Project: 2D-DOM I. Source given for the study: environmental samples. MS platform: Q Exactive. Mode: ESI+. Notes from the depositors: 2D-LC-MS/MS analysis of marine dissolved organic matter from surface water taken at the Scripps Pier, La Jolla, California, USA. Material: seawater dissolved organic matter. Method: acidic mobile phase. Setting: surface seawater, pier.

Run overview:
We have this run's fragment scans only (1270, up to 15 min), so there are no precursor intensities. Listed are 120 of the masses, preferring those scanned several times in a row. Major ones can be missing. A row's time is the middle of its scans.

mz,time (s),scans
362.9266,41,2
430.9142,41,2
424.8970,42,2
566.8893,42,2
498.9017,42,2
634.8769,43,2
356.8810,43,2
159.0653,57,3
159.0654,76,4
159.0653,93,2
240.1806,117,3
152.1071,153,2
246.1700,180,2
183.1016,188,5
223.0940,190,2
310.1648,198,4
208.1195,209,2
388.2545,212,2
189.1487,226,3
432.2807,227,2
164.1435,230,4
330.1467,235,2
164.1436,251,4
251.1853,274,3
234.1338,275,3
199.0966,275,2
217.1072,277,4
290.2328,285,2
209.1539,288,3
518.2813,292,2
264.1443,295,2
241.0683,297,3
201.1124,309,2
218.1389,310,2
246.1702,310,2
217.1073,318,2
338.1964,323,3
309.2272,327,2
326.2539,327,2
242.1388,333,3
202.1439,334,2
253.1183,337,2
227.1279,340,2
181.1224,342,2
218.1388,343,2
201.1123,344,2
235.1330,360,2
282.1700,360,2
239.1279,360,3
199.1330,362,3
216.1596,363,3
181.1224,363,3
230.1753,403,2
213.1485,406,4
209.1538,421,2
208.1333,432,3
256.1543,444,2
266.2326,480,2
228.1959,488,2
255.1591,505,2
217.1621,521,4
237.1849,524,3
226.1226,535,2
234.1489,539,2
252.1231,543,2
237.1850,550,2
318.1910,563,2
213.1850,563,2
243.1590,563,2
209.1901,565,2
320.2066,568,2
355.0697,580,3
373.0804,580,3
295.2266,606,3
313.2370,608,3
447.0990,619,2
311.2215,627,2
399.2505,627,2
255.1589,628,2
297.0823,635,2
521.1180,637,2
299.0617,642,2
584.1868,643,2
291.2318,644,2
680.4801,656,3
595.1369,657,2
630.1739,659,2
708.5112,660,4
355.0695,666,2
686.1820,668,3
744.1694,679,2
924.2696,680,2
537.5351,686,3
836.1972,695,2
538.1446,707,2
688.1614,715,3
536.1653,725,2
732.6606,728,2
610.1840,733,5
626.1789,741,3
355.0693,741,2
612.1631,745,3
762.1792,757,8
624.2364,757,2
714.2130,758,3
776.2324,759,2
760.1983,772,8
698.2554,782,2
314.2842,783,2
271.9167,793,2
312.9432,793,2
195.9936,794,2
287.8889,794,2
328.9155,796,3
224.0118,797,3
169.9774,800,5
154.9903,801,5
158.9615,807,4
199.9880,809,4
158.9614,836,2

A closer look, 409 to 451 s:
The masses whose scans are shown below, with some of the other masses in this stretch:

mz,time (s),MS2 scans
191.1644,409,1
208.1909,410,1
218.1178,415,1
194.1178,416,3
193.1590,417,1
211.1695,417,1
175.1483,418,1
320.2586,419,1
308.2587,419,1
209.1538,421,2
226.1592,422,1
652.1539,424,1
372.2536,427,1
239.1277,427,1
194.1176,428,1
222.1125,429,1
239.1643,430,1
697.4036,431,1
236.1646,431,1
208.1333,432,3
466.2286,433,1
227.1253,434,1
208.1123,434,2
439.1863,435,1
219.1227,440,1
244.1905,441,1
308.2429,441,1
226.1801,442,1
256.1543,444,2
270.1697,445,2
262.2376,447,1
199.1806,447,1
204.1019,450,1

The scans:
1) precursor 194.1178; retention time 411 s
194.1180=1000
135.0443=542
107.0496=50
Fragments: 135.0443 C8H7O2+, 107.0496 C7H7O+. Ion formula C11H16NO2+; adduct and structure open.

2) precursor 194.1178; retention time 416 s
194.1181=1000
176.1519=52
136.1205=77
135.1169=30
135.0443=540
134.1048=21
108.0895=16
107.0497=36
Assigned ions: 135.0443 C8H7O2+, 107.0497 C7H7O+. Ion formula C11H16NO2+; adduct and structure open.

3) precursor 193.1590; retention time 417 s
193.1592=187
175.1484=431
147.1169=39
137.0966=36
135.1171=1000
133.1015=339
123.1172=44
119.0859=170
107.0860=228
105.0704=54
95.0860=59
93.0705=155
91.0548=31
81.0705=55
Assigned ions: 175.1484 C13H19+, 135.1171 C10H15+, 133.1015 C10H13+, 107.0860 C8H11+. Likely formula C13H20O ([M+H]+, ion C13H21O+).
Possible structures for C13H20O [M+H]+ (probability):
- Ionone, CC(=O)C=CC1C(C)=CCCC1(C)C, p=0.10
- 1-(3-methyl-6-prop-1-en-2-ylcyclohex-2-en-1-yl)propan-2-one, C=C(C)C1CCC(C)=CC1CC(C)=O, p=0.05
- pseudoionone, CC(=O)C=CC=C(C)CCC=C(C)C, p=0.04
- something else, p=0.81

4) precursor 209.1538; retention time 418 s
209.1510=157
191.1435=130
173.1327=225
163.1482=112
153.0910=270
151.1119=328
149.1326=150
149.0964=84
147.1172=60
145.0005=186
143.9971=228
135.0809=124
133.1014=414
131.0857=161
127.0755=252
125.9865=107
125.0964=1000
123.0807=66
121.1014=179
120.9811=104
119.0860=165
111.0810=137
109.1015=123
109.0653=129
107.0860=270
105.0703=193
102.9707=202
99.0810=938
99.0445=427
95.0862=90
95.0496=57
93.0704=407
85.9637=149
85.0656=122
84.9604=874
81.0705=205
Mass differences fit H2O to 191.1435, 2 H2O to 173.1327, C4H8 to 153.0910, C2H4O2 to 149.1326. Fragments: 125.0964 C8H13O+, 99.0810 C6H11O+. Likely formula C13H20O2 ([M+H]+, ion C13H21O2+).
Possible structures for C13H20O2 [M+H]+ (probability):
- CC(=O)C=CC12OC1(C)CCCC2(C)C, p=0.13
- 3,5,5-trimethyl-4-(3-oxobutyl)cyclohex-2-en-1-one, CC(=O)CCC1C(C)=CC(=O)CC1(C)C, p=0.09
- something else, p=0.78

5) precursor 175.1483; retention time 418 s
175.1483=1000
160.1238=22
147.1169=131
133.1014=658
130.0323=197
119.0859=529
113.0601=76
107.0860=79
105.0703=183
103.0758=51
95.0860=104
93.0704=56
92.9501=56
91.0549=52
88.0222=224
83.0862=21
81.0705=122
Appears at about the same time as scan 3, and the two masses fit one molecule, C13H20O, as [M+H]+ there and [M+H-H2O]+ here. That would make the ion C13H19+.
Possible structures for C13H20O [M+H-H2O]+ (probability):
- 2,5,5-trimethyl-1,3,6,7-tetrahydronaphthalen-2-ol, CC1(O)CC=C2C(=CCCC2(C)C)C1, p=0.12
- CC1=CC2=CC(O)CC(C)(C)C2CC1 (in silico), p=0.03
- something else, p=0.85

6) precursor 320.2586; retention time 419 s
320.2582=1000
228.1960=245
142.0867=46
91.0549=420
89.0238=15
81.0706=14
Likely formula C20H34NO2 ([M]+, ion C20H34NO2+). Class: Benzene and substituted derivatives.
Possible structures for C20H34NO2 [M]+ (probability):
- C[N+](C)(CCCCCCCCCCC(=O)O)Cc1ccccc1 (in silico), p=0.16
- something else, p=0.84

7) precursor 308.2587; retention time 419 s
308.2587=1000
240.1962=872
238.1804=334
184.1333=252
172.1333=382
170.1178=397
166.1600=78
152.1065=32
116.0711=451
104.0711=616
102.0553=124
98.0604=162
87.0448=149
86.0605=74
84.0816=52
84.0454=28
Fragment formulas: 240.1962 C14H26NO2+, 238.1804 C14H24NO2+, 172.1333 C9H18NO2+, 170.1178 C9H16NO2+, 116.0711 C5H10NO2+, 104.0711 C4H10NO2+. Ion formula C19H34NO2+; adduct and structure open.

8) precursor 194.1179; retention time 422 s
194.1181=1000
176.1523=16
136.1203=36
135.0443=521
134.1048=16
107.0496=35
Assigned product ions: 135.0443 C8H7O2+, 107.0496 C7H7O+. Ion formula C11H16NO2+; adduct and structure open.

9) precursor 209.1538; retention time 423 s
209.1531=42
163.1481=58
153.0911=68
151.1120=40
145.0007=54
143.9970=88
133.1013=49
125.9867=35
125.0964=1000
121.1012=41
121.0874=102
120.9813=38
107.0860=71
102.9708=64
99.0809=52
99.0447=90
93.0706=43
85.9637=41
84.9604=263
Assigned ions: 125.0964 C8H13O+, 107.0860 C8H11+, 99.0447 C5H7O2+. Ion formula C13H21O2+; adduct and structure open.

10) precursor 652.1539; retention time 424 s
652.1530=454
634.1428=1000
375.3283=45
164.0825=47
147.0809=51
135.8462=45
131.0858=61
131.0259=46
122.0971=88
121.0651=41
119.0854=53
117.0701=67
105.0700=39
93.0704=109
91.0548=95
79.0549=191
Fragments with one fitting formula: 122.0971 C8H12N+, 117.0701 C9H9+, 93.0704 C7H9+, 91.0548 C7H7+, 79.0549 C6H7+. Formula candidates: C29H31KN3O12+ 0.12. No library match.

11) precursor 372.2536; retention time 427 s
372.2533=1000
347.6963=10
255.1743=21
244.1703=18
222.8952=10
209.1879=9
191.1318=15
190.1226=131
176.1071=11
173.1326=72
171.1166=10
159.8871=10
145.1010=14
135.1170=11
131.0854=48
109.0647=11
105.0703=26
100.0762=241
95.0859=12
Peaks explained: 190.1226 C12H16NO+, 173.1326 C13H17+, 100.0762 C5H10NO+. Ion formula C23H34NO3+; adduct and structure open.

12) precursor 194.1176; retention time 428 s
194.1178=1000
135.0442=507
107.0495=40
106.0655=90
Assigned ions: 135.0442 C8H7O2+, 107.0495 C7H7O+, 106.0655 C7H8N+. Ion formula C11H16NO2+; adduct and structure open.
Possible structures for C11H16NO2 [M]+ (probability):
- (4-carboxyphenyl)methyl-trimethylazanium, C[N+](C)(C)Cc1ccc(C(=O)O)cc1, p=0.15
- C[N+](C)(C)CC(=O)c1ccc(O)cc1 (in silico), p=0.07
- something else, p=0.78

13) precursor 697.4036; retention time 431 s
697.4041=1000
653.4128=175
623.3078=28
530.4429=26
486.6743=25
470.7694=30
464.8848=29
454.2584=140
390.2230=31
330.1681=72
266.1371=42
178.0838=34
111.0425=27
Formula candidates: C37H58N2NaO9+ 0.23. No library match.

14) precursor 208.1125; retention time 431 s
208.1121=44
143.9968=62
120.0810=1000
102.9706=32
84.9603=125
Ion formula probably C15H14N+.
Possible structures for C15H15NO [M+H-H2O]+ (probability):
- N-methyl-alpha-phenylbenzeneacetamide, CNC(=O)C(c1ccccc1)c1ccccc1, p=0.14
- something else, p=0.86

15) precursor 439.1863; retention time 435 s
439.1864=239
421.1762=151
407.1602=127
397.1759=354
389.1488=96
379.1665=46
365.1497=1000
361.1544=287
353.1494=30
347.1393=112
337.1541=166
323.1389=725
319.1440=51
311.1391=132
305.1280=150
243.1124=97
Assigned product ions: 365.1497 C21H21N2O4+, 323.1389 C19H19N2O3+. Likely formula C24H26N2O6 ([M+H]+, ion C24H27N2O6+).

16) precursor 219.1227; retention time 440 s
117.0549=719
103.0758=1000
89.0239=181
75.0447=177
Likely formula C10H18O5 ([M+H]+, ion C10H19O5+).
Possible structures for C10H18O5 [M+H]+ (probability):
- diethyl 2-ethoxy-2-methylpropanedioate, CCOC(=O)C(C)(OCC)C(=O)OCC, p=0.08
- ethyl 4,4-diethoxy-2-oxobutanoate, CCOC(=O)C(=O)CC(OCC)OCC, p=0.07
- ethyl 4,4-diethoxy-3-oxobutanoate, CCOC(=O)CC(=O)C(OCC)OCC, p=0.04
- something else, p=0.81

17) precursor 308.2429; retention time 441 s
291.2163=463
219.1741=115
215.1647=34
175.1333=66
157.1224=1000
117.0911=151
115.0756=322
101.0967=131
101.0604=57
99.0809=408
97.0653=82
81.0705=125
Fragments: 291.2163 C15H31O5+, 157.1224 C9H17O2+, 117.0911 C6H13O2+, 115.0756 C6H11O2+, 101.0967 C6H13O+, 99.0809 C6H11O+. Likely formula C15H30O5 ([M+NH4]+, ion C15H34NO5+).

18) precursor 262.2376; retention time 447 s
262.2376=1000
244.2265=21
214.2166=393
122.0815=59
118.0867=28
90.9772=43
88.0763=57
Ion formula probably C14H32NO3+.
Possible structures for C14H32NO3 [M]+ (probability):
- CCCCCCCCCC[N+](O)(CCO)CCO (in silico), p=0.14
- something else, p=0.86

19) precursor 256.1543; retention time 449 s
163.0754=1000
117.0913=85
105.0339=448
Fragments: 163.0754 C10H11O2+, 105.0339 C7H5O+. Ion formula C13H22NO4+; adduct and structure open. Class: Benzene and substituted derivatives.

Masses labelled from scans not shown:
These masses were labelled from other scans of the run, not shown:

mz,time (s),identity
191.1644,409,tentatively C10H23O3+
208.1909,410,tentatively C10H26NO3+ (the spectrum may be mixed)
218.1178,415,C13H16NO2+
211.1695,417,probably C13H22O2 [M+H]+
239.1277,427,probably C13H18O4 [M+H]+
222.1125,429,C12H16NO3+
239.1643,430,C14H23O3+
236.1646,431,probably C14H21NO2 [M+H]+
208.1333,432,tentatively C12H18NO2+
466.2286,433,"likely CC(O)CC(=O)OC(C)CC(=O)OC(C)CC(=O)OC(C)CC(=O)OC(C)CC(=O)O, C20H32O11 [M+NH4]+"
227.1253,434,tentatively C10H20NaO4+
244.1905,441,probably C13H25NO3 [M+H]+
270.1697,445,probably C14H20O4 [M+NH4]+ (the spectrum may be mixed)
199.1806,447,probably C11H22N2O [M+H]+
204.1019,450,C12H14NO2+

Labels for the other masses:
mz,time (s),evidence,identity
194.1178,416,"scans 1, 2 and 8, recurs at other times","C11H16NO2+ (perhaps background, or a peak's tail)"
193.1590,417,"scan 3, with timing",probably [M+H-H2O]+ of the molecule that gives 211.1695 (C13H22O2)
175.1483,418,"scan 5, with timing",probably [M+H-2H2O]+ of the molecule that gives 211.1695 (C13H22O2)
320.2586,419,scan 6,probably C20H34NO2 [M]+
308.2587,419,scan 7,C19H34NO2+
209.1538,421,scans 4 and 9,probably C13H20O2 [M+H]+
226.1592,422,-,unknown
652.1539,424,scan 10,unknown
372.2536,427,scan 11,C23H34NO3+
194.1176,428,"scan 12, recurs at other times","C11H16NO2+ (perhaps background, or a peak's tail)"
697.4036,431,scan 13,unknown
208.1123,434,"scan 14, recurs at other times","tentatively C15H14N+ (perhaps background, or a peak's tail)"
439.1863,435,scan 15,probably C24H26N2O6 [M+H]+
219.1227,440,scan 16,probably C10H18O5 [M+H]+
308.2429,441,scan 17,probably C15H30O5 [M+NH4]+
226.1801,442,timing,probably [M+H-H2O]+ of the molecule that gives 244.1905 (C13H25NO3)
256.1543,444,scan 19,C13H22NO4+
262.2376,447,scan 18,tentatively C14H32NO3+

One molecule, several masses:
- At 417 s, 3 masses probably come from one molecule, C13H22O2: 211.1695 [M+H]+, 193.1590 [M+H-H2O]+ and 175.1483 [M+H-2H2O]+.
- At 441 s, 2 masses probably come from one molecule, C13H25NO3: 244.1905 [M+H]+ and 226.1801 [M+H-H2O]+.